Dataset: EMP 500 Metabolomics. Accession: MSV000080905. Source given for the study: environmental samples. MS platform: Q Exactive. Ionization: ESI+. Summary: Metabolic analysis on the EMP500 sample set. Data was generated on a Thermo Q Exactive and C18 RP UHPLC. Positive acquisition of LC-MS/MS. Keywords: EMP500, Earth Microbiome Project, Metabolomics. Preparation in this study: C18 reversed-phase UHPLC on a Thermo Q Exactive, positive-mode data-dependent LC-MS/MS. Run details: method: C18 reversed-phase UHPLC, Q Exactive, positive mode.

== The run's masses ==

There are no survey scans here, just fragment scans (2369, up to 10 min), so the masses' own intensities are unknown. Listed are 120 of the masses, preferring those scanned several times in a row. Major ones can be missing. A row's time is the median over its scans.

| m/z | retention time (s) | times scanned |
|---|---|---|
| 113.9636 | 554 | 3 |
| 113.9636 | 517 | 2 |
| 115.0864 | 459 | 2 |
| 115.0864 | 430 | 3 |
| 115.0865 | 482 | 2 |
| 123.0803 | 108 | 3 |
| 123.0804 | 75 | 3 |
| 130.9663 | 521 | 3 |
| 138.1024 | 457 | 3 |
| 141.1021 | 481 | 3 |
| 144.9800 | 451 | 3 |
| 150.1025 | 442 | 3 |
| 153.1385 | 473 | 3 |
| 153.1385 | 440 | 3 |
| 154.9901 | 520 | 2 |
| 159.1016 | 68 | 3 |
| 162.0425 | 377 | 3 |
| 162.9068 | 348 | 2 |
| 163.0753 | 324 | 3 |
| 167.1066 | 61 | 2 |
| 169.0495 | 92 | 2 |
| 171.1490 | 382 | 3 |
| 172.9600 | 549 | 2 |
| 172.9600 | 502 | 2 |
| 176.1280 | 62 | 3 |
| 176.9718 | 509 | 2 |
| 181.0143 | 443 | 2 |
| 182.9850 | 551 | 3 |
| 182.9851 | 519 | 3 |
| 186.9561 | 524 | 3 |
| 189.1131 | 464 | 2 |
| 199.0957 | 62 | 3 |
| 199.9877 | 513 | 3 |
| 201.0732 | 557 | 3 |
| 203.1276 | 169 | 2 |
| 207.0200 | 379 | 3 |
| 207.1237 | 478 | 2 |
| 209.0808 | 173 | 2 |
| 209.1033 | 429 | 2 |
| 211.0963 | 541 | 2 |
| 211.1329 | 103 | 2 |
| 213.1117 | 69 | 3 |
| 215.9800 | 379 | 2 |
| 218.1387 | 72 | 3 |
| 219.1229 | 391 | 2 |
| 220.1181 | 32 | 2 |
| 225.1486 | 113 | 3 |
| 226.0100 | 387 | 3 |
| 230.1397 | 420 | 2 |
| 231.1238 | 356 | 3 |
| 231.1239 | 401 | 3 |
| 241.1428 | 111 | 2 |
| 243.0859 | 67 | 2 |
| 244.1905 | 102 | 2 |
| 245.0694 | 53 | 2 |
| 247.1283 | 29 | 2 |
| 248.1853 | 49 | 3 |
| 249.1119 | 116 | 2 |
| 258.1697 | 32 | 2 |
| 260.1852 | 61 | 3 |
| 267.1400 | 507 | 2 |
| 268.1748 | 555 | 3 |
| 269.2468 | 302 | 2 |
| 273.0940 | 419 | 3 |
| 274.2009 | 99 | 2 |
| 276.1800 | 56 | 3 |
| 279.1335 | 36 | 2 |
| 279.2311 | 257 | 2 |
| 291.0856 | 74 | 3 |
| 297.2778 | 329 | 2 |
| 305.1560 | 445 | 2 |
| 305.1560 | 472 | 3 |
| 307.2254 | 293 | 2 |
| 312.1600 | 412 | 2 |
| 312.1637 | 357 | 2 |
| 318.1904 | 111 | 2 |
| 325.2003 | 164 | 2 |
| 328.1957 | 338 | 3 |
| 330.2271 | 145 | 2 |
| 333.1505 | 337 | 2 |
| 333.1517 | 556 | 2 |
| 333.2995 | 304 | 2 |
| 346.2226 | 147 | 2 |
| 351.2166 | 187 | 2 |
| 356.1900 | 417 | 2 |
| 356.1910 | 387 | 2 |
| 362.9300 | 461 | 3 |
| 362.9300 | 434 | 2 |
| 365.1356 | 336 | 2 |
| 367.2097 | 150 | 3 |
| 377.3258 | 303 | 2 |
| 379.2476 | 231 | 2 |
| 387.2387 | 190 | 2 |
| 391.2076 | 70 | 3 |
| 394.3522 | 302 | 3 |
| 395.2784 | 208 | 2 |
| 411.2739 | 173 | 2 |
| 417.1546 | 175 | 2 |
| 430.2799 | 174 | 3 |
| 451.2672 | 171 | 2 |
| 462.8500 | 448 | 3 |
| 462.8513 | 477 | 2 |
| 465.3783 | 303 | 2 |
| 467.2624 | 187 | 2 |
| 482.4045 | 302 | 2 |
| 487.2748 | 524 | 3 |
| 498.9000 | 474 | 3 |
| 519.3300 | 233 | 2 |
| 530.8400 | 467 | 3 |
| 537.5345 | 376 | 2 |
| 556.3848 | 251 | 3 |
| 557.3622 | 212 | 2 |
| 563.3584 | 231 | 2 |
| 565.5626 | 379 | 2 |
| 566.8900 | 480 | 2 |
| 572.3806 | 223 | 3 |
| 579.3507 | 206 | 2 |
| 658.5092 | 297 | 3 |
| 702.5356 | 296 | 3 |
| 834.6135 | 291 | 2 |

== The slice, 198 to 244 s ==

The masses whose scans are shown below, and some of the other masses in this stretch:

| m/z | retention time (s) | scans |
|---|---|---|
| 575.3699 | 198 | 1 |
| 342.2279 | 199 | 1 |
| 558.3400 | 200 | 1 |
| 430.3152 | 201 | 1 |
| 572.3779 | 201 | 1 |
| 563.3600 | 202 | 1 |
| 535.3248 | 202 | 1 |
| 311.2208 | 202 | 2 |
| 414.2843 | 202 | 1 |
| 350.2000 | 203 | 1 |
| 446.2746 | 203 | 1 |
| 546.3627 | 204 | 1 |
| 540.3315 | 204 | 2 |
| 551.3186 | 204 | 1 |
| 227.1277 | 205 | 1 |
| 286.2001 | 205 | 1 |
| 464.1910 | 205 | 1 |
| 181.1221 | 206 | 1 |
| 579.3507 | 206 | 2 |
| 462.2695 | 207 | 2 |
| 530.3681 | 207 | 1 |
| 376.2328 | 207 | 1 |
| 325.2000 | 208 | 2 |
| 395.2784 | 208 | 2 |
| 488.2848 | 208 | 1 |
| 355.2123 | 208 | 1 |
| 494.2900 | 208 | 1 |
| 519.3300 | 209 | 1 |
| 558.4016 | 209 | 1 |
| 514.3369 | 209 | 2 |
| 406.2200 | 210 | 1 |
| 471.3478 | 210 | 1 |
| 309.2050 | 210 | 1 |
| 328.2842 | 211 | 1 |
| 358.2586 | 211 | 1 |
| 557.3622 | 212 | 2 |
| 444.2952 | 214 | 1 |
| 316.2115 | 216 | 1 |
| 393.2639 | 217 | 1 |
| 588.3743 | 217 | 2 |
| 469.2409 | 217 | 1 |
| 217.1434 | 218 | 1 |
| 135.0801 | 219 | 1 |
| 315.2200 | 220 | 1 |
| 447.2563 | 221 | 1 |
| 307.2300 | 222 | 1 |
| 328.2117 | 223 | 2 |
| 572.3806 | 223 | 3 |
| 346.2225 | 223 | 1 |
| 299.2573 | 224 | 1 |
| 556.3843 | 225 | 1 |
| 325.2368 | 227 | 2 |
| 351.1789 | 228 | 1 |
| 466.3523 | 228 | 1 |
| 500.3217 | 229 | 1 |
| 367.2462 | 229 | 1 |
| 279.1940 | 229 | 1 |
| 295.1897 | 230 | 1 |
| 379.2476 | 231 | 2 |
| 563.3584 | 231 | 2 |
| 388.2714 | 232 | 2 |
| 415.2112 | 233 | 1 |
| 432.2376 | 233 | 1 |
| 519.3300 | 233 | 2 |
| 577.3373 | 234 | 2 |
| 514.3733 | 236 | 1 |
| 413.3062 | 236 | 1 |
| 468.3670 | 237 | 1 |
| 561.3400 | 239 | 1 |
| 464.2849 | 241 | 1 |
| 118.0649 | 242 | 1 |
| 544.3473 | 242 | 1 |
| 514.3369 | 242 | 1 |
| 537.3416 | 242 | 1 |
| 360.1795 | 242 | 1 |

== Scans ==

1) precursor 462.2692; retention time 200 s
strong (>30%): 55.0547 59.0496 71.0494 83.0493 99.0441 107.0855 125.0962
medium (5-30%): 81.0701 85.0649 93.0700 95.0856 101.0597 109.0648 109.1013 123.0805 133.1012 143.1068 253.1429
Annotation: Likely formula C22H36O9 ([M+NH4]+, ion C22H40NO9+). Confidence 0.74.
Assigned peaks: m/z 253.1429 C14H21O4+ | m/z 143.1068 C8H15O2+ | m/z 133.1012 C10H13+ | m/z 125.0962 C8H13O+ | m/z 123.0805 C8H11O+ | m/z 109.1013 C8H13+ | m/z 109.0648 C7H9O+ | m/z 107.0855 C8H11+ | m/z 101.0597 C5H9O2+ | m/z 99.0441 C5H7O2+ | m/z 95.0856 C7H11+ | m/z 93.0700 C7H9+ | m/z 85.0649 C5H9O+ | m/z 83.0493 C5H7O+ | m/z 81.0701 C6H9+ | m/z 71.0494 C4H7O+ | m/z 59.0496 C3H7O+ | m/z 55.0547 C4H7+

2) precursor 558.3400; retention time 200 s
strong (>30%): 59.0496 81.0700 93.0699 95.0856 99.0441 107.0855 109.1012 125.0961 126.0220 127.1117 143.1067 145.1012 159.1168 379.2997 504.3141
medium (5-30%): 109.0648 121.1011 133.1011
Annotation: By mass alone: 159.1168 C12H15+, 145.1012 C11H13+, 143.1067 C8H15O2+, 133.1011 C10H13+, 127.1117 C8H15O+, 125.0961 C8H13O+, 121.1011 C9H13+, 109.1012 C8H13+, 109.0648 C7H9O+, 107.0855 C8H11+, 99.0441 C5H7O2+, 95.0856 C7H11+, 93.0699 C7H9+, 81.0700 C6H9+, 59.0496 C3H7O+. No formula scored well. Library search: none.

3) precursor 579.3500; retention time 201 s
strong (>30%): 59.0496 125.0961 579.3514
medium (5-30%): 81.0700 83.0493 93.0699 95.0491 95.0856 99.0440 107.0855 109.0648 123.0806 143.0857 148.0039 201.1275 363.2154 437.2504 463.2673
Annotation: By mass alone: 143.0857 C11H11+, 125.0961 C8H13O+, 123.0806 C8H11O+, 109.0648 C7H9O+, 107.0855 C8H11+, 99.0440 C5H7O2+, 95.0856 C7H11+, 95.0491 C6H7O+, 93.0699 C7H9+, 83.0493 C5H7O+, 81.0700 C6H9+, 59.0496 C3H7O+. Tentative formulas, best first: C30H52NaO9+ 0.12. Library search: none. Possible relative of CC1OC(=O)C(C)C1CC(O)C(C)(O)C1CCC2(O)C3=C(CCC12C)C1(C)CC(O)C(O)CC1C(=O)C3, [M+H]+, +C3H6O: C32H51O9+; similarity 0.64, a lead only.

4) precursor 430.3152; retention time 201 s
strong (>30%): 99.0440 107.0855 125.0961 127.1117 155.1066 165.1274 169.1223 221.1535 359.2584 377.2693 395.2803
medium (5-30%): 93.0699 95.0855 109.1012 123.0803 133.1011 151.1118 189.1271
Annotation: Likely formula C23H40O6 ([M+NH4]+, ion C23H44NO6+). Confidence 0.90.
Assigned peaks: m/z 395.2803 C23H39O5+ (H2O + NH3 lost) | m/z 377.2693 C23H37O4+ (2 H2O + NH3 lost) | m/z 359.2584 C23H35O3+ | m/z 221.1535 C14H21O2+ | m/z 189.1271 C13H17O+ | m/z 169.1223 C10H17O2+ | m/z 165.1274 C11H17O+ | m/z 155.1066 C9H15O2+ | m/z 151.1118 C10H15O+ | m/z 133.1011 C10H13+ | m/z 127.1117 C8H15O+ | m/z 125.0961 C8H13O+ | m/z 123.0803 C8H11O+ | m/z 109.1012 C8H13+ | m/z 107.0855 C8H11+ | m/z 99.0440 C5H7O2+ | m/z 95.0855 C7H11+ | m/z 93.0699 C7H9+

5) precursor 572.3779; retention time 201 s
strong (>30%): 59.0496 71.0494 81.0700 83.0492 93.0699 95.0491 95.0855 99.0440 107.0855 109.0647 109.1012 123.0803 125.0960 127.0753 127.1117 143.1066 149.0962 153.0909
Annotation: [M+NH4]+ of C30H50O9; a weak lead is CC(CCC(=O)O)C1CCC2C3CCC4CC(OC5OC(CO)C(O)C(O)C5O)CCC4(C)C3CC(O)C12C or something close to it. A better scan would help confirm this. Confidence 0.51.
Chance of each structure for C30H50O9 [M+NH4]+: CC(CCC(=O)O)C1CCC2C3CCC4CC(OC5OC(CO)C(O)C(O)C5O)CCC4(C)C3CC(O)C12C (0.19) | CC(CCC(=O)O)C1CCC2C3CC(OC4OC(CO)C(O)C(O)C4O)C4CC(O)CCC4(C)C3CCC12C (0.08) | chenodeoxycholic acid-3-O-glucoside, CC(CCC(=O)O)C1CCC2C3C(O)CC4CC(OC5OC(CO)C(O)C(O)C5O)CCC4(C)C3CCC12C (0.06) | something else (0.67)
Assigned peaks: m/z 153.0909 C9H13O2+ | m/z 149.0962 C10H13O+ | m/z 143.1066 C8H15O2+ | m/z 127.1117 C8H15O+ | m/z 127.0753 C7H11O2+ | m/z 125.0960 C8H13O+ | m/z 123.0803 C8H11O+ | m/z 109.1012 C8H13+ | m/z 109.0647 C7H9O+ | m/z 107.0855 C8H11+ | m/z 99.0440 C5H7O2+ | m/z 95.0855 C7H11+ | m/z 95.0491 C6H7O+ | m/z 93.0699 C7H9+ | m/z 83.0492 C5H7O+ | m/z 81.0700 C6H9+ | m/z 71.0494 C4H7O+ | m/z 59.0496 C3H7O+

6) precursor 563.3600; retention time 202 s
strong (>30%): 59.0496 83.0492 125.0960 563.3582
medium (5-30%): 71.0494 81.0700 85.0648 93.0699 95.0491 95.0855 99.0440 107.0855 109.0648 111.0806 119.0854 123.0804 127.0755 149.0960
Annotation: By mass alone: 127.0755 C7H11O2+, 123.0804 C8H11O+, 119.0854 C9H11+, 111.0806 C7H11O+, 109.0648 C7H9O+, 107.0855 C8H11+, 99.0440 C5H7O2+, 95.0855 C7H11+, 95.0491 C6H7O+, 93.0699 C7H9+, 85.0648 C5H9O+, 83.0492 C5H7O+, 81.0700 C6H9+, 71.0494 C4H7O+, 59.0496 C3H7O+. Tentative formulas, best first: C32H51O8+ 0.19. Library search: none.

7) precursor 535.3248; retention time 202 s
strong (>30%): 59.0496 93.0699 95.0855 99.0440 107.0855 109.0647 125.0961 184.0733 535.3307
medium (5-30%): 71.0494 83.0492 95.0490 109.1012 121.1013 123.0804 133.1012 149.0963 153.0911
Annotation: By mass alone: 149.0963 C10H13O+, 133.1012 C10H13+, 125.0961 C8H13O+, 123.0804 C8H11O+, 121.1013 C9H13+, 109.1012 C8H13+, 107.0855 C8H11+, 99.0440 C5H7O2+, 95.0855 C7H11+, 93.0699 C7H9+, 83.0492 C5H7O+, 71.0494 C4H7O+, 59.0496 C3H7O+. Tentative formulas, best first: C30H47O8+ 0.45. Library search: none. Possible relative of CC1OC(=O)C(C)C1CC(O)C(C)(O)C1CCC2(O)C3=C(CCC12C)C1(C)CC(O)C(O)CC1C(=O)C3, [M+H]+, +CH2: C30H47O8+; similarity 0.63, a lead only.

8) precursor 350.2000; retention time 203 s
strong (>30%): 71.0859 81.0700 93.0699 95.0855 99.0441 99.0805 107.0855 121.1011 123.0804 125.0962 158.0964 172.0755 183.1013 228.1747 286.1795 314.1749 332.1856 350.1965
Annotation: By mass alone: 158.0964 C11H12N+, 125.0962 C8H13O+, 123.0804 C8H11O+, 121.1011 C9H13+, 107.0855 C8H11+, 99.0805 C6H11O+, 99.0441 C5H7O2+, 95.0855 C7H11+, 93.0699 C7H9+, 81.0700 C6H9+, 71.0859 C5H11+. No formula scored well. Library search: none.

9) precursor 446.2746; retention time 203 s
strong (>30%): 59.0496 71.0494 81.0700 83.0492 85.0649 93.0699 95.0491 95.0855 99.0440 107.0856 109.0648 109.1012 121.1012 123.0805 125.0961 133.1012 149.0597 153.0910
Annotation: Likely formula C22H36O8 ([M+NH4]+, ion C22H40NO8+). Confidence 0.89.
Assigned peaks: m/z 153.0910 C9H13O2+ | m/z 149.0597 C9H9O2+ | m/z 133.1012 C10H13+ | m/z 125.0961 C8H13O+ | m/z 123.0805 C8H11O+ | m/z 121.1012 C9H13+ | m/z 109.1012 C8H13+ | m/z 109.0648 C7H9O+ | m/z 107.0856 C8H11+ | m/z 99.0440 C5H7O2+ | m/z 95.0855 C7H11+ | m/z 95.0491 C6H7O+ | m/z 93.0699 C7H9+ | m/z 85.0649 C5H9O+ | m/z 83.0492 C5H7O+ | m/z 81.0700 C6H9+ | m/z 71.0494 C4H7O+ | m/z 59.0496 C3H7O+

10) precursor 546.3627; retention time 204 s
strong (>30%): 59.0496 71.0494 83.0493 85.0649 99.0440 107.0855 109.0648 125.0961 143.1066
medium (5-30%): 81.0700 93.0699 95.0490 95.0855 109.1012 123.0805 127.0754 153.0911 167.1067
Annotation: Likely formula C28H48O9 ([M+NH4]+, ion C28H52NO9+). Confidence 0.72. Class: Fatty Acyls.
Chance of each structure for C28H48O9 [M+NH4]+: CC(=CC(=O)OCCCCCCCCCCC(=O)O)CC1OCC(CC2OC2C(C)C(C)O)C(O)C1O (0.38) | something else (0.62)
Assigned peaks: m/z 167.1067 C10H15O2+ | m/z 153.0911 C9H13O2+ | m/z 143.1066 C8H15O2+ | m/z 127.0754 C7H11O2+ | m/z 125.0961 C8H13O+ | m/z 123.0805 C8H11O+ | m/z 109.1012 C8H13+ | m/z 109.0648 C7H9O+ | m/z 107.0855 C8H11+ | m/z 99.0440 C5H7O2+ | m/z 95.0855 C7H11+ | m/z 95.0490 C6H7O+ | m/z 93.0699 C7H9+ | m/z 85.0649 C5H9O+ | m/z 83.0493 C5H7O+ | m/z 81.0700 C6H9+ | m/z 71.0494 C4H7O+ | m/z 59.0496 C3H7O+

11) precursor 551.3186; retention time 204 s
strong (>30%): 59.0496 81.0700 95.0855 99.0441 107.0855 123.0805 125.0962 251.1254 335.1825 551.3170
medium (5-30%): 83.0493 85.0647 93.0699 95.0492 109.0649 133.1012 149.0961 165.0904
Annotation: Elutes with scan 10, and the two masses fit one molecule, C28H48O9, as [M+NH4]+ there and [M+Na]+ here. The ion is then C28H48NaO9+.
Assigned peaks: m/z 551.3170 C28H48NaO9+ (precursor) | m/z 335.1825 C17H28NaO5+ | m/z 251.1254 C12H20NaO4+ | m/z 165.0904 C10H13O2+ | m/z 149.0961 C10H13O+ | m/z 133.1012 C10H13+ | m/z 125.0962 C8H13O+ | m/z 123.0805 C8H11O+ | m/z 109.0649 C7H9O+ | m/z 107.0855 C8H11+ | m/z 99.0441 C5H7O2+ | m/z 95.0855 C7H11+ | m/z 95.0492 C6H7O+ | m/z 93.0699 C7H9+ | m/z 85.0647 C5H9O+ | m/z 83.0493 C5H7O+ | m/z 81.0700 C6H9+ | m/z 59.0496 C3H7O+

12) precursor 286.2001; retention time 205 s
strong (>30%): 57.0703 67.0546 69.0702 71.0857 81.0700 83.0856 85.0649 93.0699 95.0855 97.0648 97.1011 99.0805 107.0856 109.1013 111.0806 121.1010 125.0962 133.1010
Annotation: Best ion formula, uncertain: C15H28NO4+. A better scan would help confirm this. Confidence 0.75.
Assigned peaks: m/z 133.1010 C10H13+ | m/z 125.0962 C8H13O+ (C7H15NO3 lost) | m/z 121.1010 C9H13+ (C6H15NO4 lost) | m/z 111.0806 C7H11O+ (C8H17NO3 lost) | m/z 109.1013 C8H13+ (C7H15NO4 lost) | m/z 107.0856 C8H11+ (C7H17NO4 lost) | m/z 99.0805 C6H11O+ (C9H17NO3 lost) | m/z 97.1011 C7H13+ (C8H15NO4 lost) | m/z 97.0648 C6H9O+ (C9H19NO3 lost) | m/z 95.0855 C7H11+ (C8H17NO4 lost) | m/z 93.0699 C7H9+ (C8H19NO4 lost) | m/z 85.0649 C5H9O+ | m/z 83.0856 C6H11+ | m/z 81.0700 C6H9+ | m/z 71.0857 C5H11+ | m/z 69.0702 C5H9+ | m/z 67.0546 C5H7+ | m/z 57.0703 C4H9+

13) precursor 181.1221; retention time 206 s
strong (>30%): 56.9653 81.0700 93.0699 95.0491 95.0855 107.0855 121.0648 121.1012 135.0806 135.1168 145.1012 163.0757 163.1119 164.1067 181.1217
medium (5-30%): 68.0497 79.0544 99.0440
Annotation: Likely formula C11H16O2 ([M+H]+, ion C11H17O2+). Confidence 0.87.
Assigned peaks: m/z 181.1217 C11H17O2+ (precursor) | m/z 163.1119 C11H15O+ (H2O lost) | m/z 145.1012 C11H13+ (2 H2O lost) | m/z 135.1168 C10H15+ (CH2O2 lost) | m/z 135.0806 C9H11O+ (C2H6O lost) | m/z 121.1012 C9H13+ (C2H4O2 lost) | m/z 121.0648 C8H9O+ (C3H8O lost) | m/z 107.0855 C8H11+ (C3H6O2 lost) | m/z 99.0440 C5H7O2+ (C6H10 lost) | m/z 95.0855 C7H11+ (C4H6O2 lost) | m/z 95.0491 C6H7O+ (C5H10O lost) | m/z 93.0699 C7H9+ (C4H8O2 lost) | m/z 81.0700 C6H9+ (C5H8O2 lost) | m/z 79.0544 C6H7+ (C5H10O2 lost)

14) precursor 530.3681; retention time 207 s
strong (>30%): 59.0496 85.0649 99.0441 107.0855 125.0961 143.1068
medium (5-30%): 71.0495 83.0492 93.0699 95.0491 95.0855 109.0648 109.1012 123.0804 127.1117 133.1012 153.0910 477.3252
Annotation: Likely formula C28H48O8 ([M+NH4]+, ion C28H52NO8+). Confidence 0.77.
Assigned peaks: m/z 153.0910 C9H13O2+ | m/z 143.1068 C8H15O2+ | m/z 133.1012 C10H13+ | m/z 127.1117 C8H15O+ | m/z 125.0961 C8H13O+ | m/z 123.0804 C8H11O+ | m/z 109.1012 C8H13+ | m/z 109.0648 C7H9O+ | m/z 107.0855 C8H11+ | m/z 99.0441 C5H7O2+ | m/z 95.0855 C7H11+ | m/z 95.0491 C6H7O+ | m/z 93.0699 C7H9+ | m/z 85.0649 C5H9O+ | m/z 83.0492 C5H7O+ | m/z 71.0495 C4H7O+ | m/z 59.0496 C3H7O+

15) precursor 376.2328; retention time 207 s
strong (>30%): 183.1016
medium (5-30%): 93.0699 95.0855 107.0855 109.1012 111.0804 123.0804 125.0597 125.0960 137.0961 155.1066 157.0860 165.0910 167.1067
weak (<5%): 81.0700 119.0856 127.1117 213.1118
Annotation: Tentative formulas, best first: C18H34NO7+ 0.84. Under C18H34NO7+: fragment formulas: 213.1118 C11H17O4+, 183.1016 C10H15O3+, 167.1067 C10H15O2+, 165.0910 C10H13O2+, 157.0860 C8H13O3+, 155.1066 C9H15O2+, 137.0961 C9H13O+, 127.1117 C8H15O+, 125.0960 C8H13O+, 125.0597 C7H9O2+, 123.0804 C8H11O+, 119.0856 C9H11+, 111.0804 C7H11O+, 109.1012 C8H13+, 107.0855 C8H11+, 95.0855 C7H11+, 93.0699 C7H9+, 81.0700 C6H9+. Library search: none.

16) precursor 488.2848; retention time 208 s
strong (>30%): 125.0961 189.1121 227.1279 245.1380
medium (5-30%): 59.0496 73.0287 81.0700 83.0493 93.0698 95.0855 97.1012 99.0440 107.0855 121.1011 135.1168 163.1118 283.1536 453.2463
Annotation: Likely formula C24H38O9 ([M+NH4]+, ion C24H42NO9+). Another ion of the same compound would help confirm this. Confidence 0.71.
Assigned peaks: m/z 453.2463 C24H37O8+ (H2O + NH3 lost) | m/z 283.1536 C15H23O5+ | m/z 245.1380 C12H21O5+ | m/z 227.1279 C12H19O4+ | m/z 189.1121 C9H17O4+ | m/z 163.1118 C11H15O+ | m/z 135.1168 C10H15+ | m/z 125.0961 C8H13O+ | m/z 121.1011 C9H13+ | m/z 107.0855 C8H11+ | m/z 99.0440 C5H7O2+ | m/z 97.1012 C7H13+ | m/z 95.0855 C7H11+ | m/z 93.0698 C7H9+ | m/z 83.0493 C5H7O+ | m/z 81.0700 C6H9+ | m/z 73.0287 C3H5O2+ | m/z 59.0496 C3H7O+

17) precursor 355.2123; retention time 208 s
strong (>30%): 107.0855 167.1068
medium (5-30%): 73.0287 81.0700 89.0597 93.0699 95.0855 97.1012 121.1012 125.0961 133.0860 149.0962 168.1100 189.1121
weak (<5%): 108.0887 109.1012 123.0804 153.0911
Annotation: Best ion formula, uncertain: C19H31O6+. Confidence 0.64.
Assigned peaks: m/z 189.1121 C9H17O4+ (C10H14O2 lost) | m/z 167.1068 C10H15O2+ (C9H16O4 lost) | m/z 153.0911 C9H13O2+ | m/z 149.0962 C10H13O+ | m/z 133.0860 C6H13O3+ | m/z 125.0961 C8H13O+ | m/z 121.1012 C9H13+ | m/z 109.1012 C8H13+ | m/z 107.0855 C8H11+ | m/z 97.1012 C7H13+ | m/z 95.0855 C7H11+ | m/z 93.0699 C7H9+ | m/z 89.0597 C4H9O2+ | m/z 81.0700 C6H9+ | m/z 73.0287 C3H5O2+

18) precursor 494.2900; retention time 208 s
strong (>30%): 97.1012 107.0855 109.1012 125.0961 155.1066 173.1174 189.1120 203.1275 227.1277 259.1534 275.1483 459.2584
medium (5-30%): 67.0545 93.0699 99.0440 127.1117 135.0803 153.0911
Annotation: By mass alone: 173.1174 C9H17O3+, 155.1066 C9H15O2+, 127.1117 C8H15O+, 125.0961 C8H13O+, 109.1012 C8H13+, 107.0855 C8H11+, 99.0440 C5H7O2+, 97.1012 C7H13+, 93.0699 C7H9+, 67.0545 C5H7+. No formula scored well. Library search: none.

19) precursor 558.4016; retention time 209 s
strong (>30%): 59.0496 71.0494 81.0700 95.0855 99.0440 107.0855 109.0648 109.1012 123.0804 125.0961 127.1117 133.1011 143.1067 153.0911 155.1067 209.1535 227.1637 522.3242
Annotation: By mass alone: 155.1067 C9H15O2+, 143.1067 C8H15O2+, 133.1011 C10H13+, 127.1117 C8H15O+, 125.0961 C8H13O+, 123.0804 C8H11O+, 109.1012 C8H13+, 109.0648 C7H9O+, 107.0855 C8H11+, 99.0440 C5H7O2+, 95.0855 C7H11+, 81.0700 C6H9+, 71.0494 C4H7O+, 59.0496 C3H7O+. Tentative formulas, best first: C30H56NO8+ 0.11. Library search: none.

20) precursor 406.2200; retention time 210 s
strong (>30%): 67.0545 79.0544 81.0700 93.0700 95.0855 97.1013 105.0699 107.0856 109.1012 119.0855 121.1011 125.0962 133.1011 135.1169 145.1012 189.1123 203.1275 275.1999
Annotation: Likely formula C22H28O6 ([M+NH4]+, ion C22H32NO6+). A better scan would help confirm this. Confidence 0.74.
Assigned peaks: m/z 275.1999 C18H27O2+ (C4H5NO4 lost) | m/z 203.1275 C10H19O4+ | m/z 189.1123 C9H17O4+ | m/z 145.1012 C11H13+ | m/z 135.1169 C10H15+ | m/z 133.1011 C10H13+ | m/z 125.0962 C8H13O+ | m/z 121.1011 C9H13+ | m/z 119.0855 C9H11+ | m/z 109.1012 C8H13+ | m/z 107.0856 C8H11+ | m/z 105.0699 C8H9+ | m/z 97.1013 C7H13+ | m/z 95.0855 C7H11+ | m/z 93.0700 C7H9+ | m/z 81.0700 C6H9+ | m/z 79.0544 C6H7+ | m/z 67.0545 C5H7+

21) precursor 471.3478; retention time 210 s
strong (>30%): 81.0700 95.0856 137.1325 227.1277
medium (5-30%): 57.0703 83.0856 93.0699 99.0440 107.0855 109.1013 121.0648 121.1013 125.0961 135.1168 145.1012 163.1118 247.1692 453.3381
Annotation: Likely formula C30H46O4 ([M+H]+, ion C30H47O4+). Confidence 0.80. Class: Prenol lipids. A better scan would help confirm this.
Chance of each structure for C30H46O4 [M+H]+: C=C(C)C1CCC2(C(=O)O)CCC3(C)C(CCC4C5(C)CCC(=O)C(C)(C)C5C(O)CC43C)C12 (0.08) | Gypsogenin, CC1(C)CCC2(C(=O)O)CCC3(C)C(=CCC4C5(C)CCC(O)C(C)(C=O)C5CCC43C)C2C1 (0.06) | something else (0.86)
Assigned peaks: m/z 453.3381 C30H45O3+ (H2O lost) | m/z 247.1692 C16H23O2+ | m/z 227.1277 C12H19O4+ | m/z 163.1118 C11H15O+ | m/z 145.1012 C11H13+ | m/z 137.1325 C10H17+ | m/z 135.1168 C10H15+ | m/z 125.0961 C8H13O+ | m/z 121.1013 C9H13+ | m/z 121.0648 C8H9O+ | m/z 109.1013 C8H13+ | m/z 107.0855 C8H11+ | m/z 99.0440 C5H7O2+ | m/z 95.0856 C7H11+ | m/z 93.0699 C7H9+ | m/z 83.0856 C6H11+ | m/z 81.0700 C6H9+ | m/z 57.0703 C4H9+

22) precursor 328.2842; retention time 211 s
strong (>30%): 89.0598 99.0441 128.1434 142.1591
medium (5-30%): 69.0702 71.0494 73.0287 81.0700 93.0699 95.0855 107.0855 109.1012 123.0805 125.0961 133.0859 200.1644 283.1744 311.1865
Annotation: Best ion formula, uncertain: C19H38NO3+. Confidence 0.90.
Assigned peaks: m/z 200.1644 C11H22NO2+ (C8H16O lost) | m/z 125.0961 C8H13O+ | m/z 123.0805 C8H11O+ | m/z 109.1012 C8H13+ | m/z 107.0855 C8H11+ | m/z 99.0441 C5H7O2+ | m/z 95.0855 C7H11+ | m/z 93.0699 C7H9+ | m/z 81.0700 C6H9+ | m/z 73.0287 C3H5O2+ | m/z 71.0494 C4H7O+ | m/z 69.0702 C5H9+

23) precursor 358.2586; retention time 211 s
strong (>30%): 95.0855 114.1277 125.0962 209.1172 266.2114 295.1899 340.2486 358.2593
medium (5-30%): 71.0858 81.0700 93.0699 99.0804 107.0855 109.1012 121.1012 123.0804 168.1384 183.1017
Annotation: The ion is C19H36NO5+. A better scan would help confirm this. Confidence 0.91.
Assigned peaks: m/z 358.2593 C19H36NO5+ (precursor) | m/z 340.2486 C19H34NO4+ (H2O lost) | m/z 295.1899 C17H27O4+ | m/z 266.2114 C16H28NO2+ (C3H8O3 lost) | m/z 183.1017 C10H15O3+ (C9H21NO2 lost) | m/z 168.1384 C10H18NO+ (C9H18O4 lost) | m/z 125.0962 C8H13O+ | m/z 123.0804 C8H11O+ | m/z 121.1012 C9H13+ | m/z 109.1012 C8H13+ | m/z 107.0855 C8H11+ | m/z 99.0804 C6H11O+ | m/z 95.0855 C7H11+ | m/z 93.0699 C7H9+ | m/z 81.0700 C6H9+ | m/z 71.0858 C5H11+

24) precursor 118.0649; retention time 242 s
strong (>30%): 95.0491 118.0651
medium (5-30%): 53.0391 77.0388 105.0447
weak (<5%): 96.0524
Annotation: Best ion formula, uncertain: C8H8N+.

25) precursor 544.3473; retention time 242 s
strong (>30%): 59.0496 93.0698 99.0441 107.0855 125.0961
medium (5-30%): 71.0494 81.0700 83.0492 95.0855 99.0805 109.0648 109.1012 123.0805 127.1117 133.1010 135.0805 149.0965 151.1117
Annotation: Likely formula C28H46O9 ([M+NH4]+, ion C28H50NO9+). Confidence 0.81.
Assigned peaks: m/z 151.1117 C10H15O+ | m/z 149.0965 C10H13O+ | m/z 135.0805 C9H11O+ | m/z 133.1010 C10H13+ | m/z 127.1117 C8H15O+ | m/z 125.0961 C8H13O+ | m/z 123.0805 C8H11O+ | m/z 109.1012 C8H13+ | m/z 109.0648 C7H9O+ | m/z 107.0855 C8H11+ | m/z 99.0805 C6H11O+ | m/z 99.0441 C5H7O2+ | m/z 95.0855 C7H11+ | m/z 93.0698 C7H9+ | m/z 83.0492 C5H7O+ | m/z 81.0700 C6H9+ | m/z 71.0494 C4H7O+ | m/z 59.0496 C3H7O+

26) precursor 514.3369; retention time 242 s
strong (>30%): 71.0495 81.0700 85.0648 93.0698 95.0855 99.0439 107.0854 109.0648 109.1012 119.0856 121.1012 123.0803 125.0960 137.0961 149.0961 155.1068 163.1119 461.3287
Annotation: Best ion formula, uncertain: C27H48NO8+. Confidence 0.81.
Assigned peaks: m/z 163.1119 C11H15O+ | m/z 155.1068 C9H15O2+ | m/z 149.0961 C10H13O+ | m/z 137.0961 C9H13O+ | m/z 125.0960 C8H13O+ | m/z 123.0803 C8H11O+ | m/z 121.1012 C9H13+ | m/z 119.0856 C9H11+ | m/z 109.1012 C8H13+ | m/z 109.0648 C7H9O+ | m/z 107.0854 C8H11+ | m/z 99.0439 C5H7O2+ | m/z 95.0855 C7H11+ | m/z 93.0698 C7H9+ | m/z 85.0648 C5H9O+ | m/z 81.0700 C6H9+ | m/z 71.0495 C4H7O+

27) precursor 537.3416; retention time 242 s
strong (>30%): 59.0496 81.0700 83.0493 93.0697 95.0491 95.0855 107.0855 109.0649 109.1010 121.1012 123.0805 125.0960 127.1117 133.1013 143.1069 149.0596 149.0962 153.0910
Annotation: Best ion formula, uncertain: C30H49O8+. Another ion of the same compound would help confirm this. Confidence 0.87.
Assigned peaks: m/z 153.0910 C9H13O2+ | m/z 149.0962 C10H13O+ | m/z 149.0596 C9H9O2+ | m/z 143.1069 C8H15O2+ | m/z 133.1013 C10H13+ | m/z 127.1117 C8H15O+ | m/z 125.0960 C8H13O+ | m/z 123.0805 C8H11O+ | m/z 121.1012 C9H13+ | m/z 109.1010 C8H13+ | m/z 109.0649 C7H9O+ | m/z 107.0855 C8H11+ | m/z 95.0855 C7H11+ | m/z 95.0491 C6H7O+ | m/z 93.0697 C7H9+ | m/z 83.0493 C5H7O+ | m/z 81.0700 C6H9+ | m/z 59.0496 C3H7O+

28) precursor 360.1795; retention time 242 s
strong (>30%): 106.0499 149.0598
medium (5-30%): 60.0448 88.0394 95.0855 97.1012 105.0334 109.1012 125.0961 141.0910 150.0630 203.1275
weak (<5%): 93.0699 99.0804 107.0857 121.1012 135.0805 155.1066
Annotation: Best ion formula, uncertain: C20H26NO5+. A better scan would help confirm this. Confidence 0.74.
Assigned peaks: m/z 203.1275 C10H19O4+ (C10H7NO lost) | m/z 155.1066 C9H15O2+ | m/z 149.0598 C9H9O2+ | m/z 141.0910 C8H13O2+ | m/z 135.0805 C9H11O+ | m/z 125.0961 C8H13O+ | m/z 121.1012 C9H13+ | m/z 109.1012 C8H13+ | m/z 106.0499 C3H8NO3+ | m/z 105.0334 C7H5O+ | m/z 99.0804 C6H11O+ | m/z 97.1012 C7H13+ | m/z 95.0855 C7H11+ | m/z 93.0699 C7H9+ | m/z 88.0394 C3H6NO2+ | m/z 60.0448 C2H6NO+

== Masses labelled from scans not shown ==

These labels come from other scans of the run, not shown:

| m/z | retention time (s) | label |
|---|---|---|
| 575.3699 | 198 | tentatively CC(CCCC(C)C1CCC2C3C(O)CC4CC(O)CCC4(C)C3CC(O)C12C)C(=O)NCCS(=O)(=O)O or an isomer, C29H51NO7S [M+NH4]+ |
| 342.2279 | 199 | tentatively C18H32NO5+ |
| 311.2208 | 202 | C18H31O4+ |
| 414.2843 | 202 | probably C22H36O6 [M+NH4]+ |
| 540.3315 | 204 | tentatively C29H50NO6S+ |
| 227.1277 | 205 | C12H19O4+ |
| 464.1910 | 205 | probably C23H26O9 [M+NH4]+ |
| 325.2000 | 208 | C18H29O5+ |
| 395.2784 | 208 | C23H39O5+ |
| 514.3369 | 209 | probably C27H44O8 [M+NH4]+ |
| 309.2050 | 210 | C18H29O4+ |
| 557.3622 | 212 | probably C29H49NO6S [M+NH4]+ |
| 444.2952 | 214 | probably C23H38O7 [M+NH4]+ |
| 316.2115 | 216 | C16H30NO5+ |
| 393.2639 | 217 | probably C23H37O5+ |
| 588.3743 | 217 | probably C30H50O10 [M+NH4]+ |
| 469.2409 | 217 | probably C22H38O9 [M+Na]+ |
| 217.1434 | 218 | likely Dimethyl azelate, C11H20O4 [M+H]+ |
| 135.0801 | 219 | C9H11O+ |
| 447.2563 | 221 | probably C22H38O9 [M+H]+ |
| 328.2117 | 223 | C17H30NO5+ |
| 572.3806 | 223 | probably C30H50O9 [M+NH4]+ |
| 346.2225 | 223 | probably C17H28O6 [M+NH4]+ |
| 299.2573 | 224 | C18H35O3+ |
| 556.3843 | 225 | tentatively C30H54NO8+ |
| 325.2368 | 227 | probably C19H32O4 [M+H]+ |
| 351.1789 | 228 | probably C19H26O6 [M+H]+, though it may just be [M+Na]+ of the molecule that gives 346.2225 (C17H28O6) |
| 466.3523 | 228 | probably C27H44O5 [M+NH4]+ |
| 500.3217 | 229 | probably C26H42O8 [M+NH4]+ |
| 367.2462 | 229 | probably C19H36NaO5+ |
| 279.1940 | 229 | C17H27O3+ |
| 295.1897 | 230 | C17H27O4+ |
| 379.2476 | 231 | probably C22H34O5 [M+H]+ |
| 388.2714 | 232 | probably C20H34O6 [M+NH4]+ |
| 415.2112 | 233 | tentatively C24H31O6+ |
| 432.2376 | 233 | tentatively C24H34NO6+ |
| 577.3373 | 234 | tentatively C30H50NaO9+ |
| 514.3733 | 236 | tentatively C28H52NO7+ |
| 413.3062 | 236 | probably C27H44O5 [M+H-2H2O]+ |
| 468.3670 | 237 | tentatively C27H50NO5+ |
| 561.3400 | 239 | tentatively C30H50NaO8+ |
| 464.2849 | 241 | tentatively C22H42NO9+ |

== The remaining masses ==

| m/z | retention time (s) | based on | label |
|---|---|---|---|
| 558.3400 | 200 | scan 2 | not assigned |
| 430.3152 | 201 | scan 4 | probably C23H40O6 [M+NH4]+ |
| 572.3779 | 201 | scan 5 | tentatively CC(CCC(=O)O)C1CCC2C3CCC4CC(OC5OC(CO)C(O)C(O)C5O)CCC4(C)C3CC(O)C12C or an isomer, C30H50O9 [M+NH4]+ |
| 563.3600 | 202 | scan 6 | not assigned |
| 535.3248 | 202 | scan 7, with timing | probably [M+Na]+ of the molecule that gives 530.3681 (C28H48O8) |
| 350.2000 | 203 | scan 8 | not assigned |
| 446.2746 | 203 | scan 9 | probably C22H36O8 [M+NH4]+ |
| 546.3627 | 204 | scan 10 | probably C28H48O9 [M+NH4]+ |
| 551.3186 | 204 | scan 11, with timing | probably [M+Na]+ of the molecule that gives 546.3627 (C28H48O9) |
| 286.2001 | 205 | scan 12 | tentatively C15H28NO4+ |
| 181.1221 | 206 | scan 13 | probably C11H16O2 [M+H]+ |
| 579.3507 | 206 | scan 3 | not assigned |
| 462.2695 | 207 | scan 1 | probably C22H36O9 [M+NH4]+ |
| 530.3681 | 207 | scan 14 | probably C28H48O8 [M+NH4]+ |
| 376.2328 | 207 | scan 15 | not assigned |
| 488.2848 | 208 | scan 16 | probably C24H38O9 [M+NH4]+ |
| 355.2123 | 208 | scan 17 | tentatively C19H31O6+ |
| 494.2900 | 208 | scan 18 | not assigned |
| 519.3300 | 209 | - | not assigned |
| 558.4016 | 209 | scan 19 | not assigned |
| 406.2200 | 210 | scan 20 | probably C22H28O6 [M+NH4]+ |
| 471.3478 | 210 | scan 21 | probably C30H46O4 [M+H]+ |
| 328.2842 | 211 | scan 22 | tentatively C19H38NO3+ |
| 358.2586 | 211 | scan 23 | probably C19H36NO5+ |
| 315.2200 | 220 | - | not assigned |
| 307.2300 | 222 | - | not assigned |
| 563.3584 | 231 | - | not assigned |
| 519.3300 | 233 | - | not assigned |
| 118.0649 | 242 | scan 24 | tentatively C8H8N+ |
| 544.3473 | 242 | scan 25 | probably C28H46O9 [M+NH4]+ |
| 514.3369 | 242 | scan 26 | tentatively C27H48NO8+ |
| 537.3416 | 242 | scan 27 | tentatively C30H49O8+ |
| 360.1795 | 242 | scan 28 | tentatively C20H26NO5+ |

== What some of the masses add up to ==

- At 204 s, 2 masses probably come from one molecule, C28H48O9: 546.3627 [M+NH4]+ and 551.3186 [M+Na]+.
- At 207 s, 2 masses probably come from one molecule, C28H48O8: 530.3681 [M+NH4]+ and 535.3248 [M+Na]+.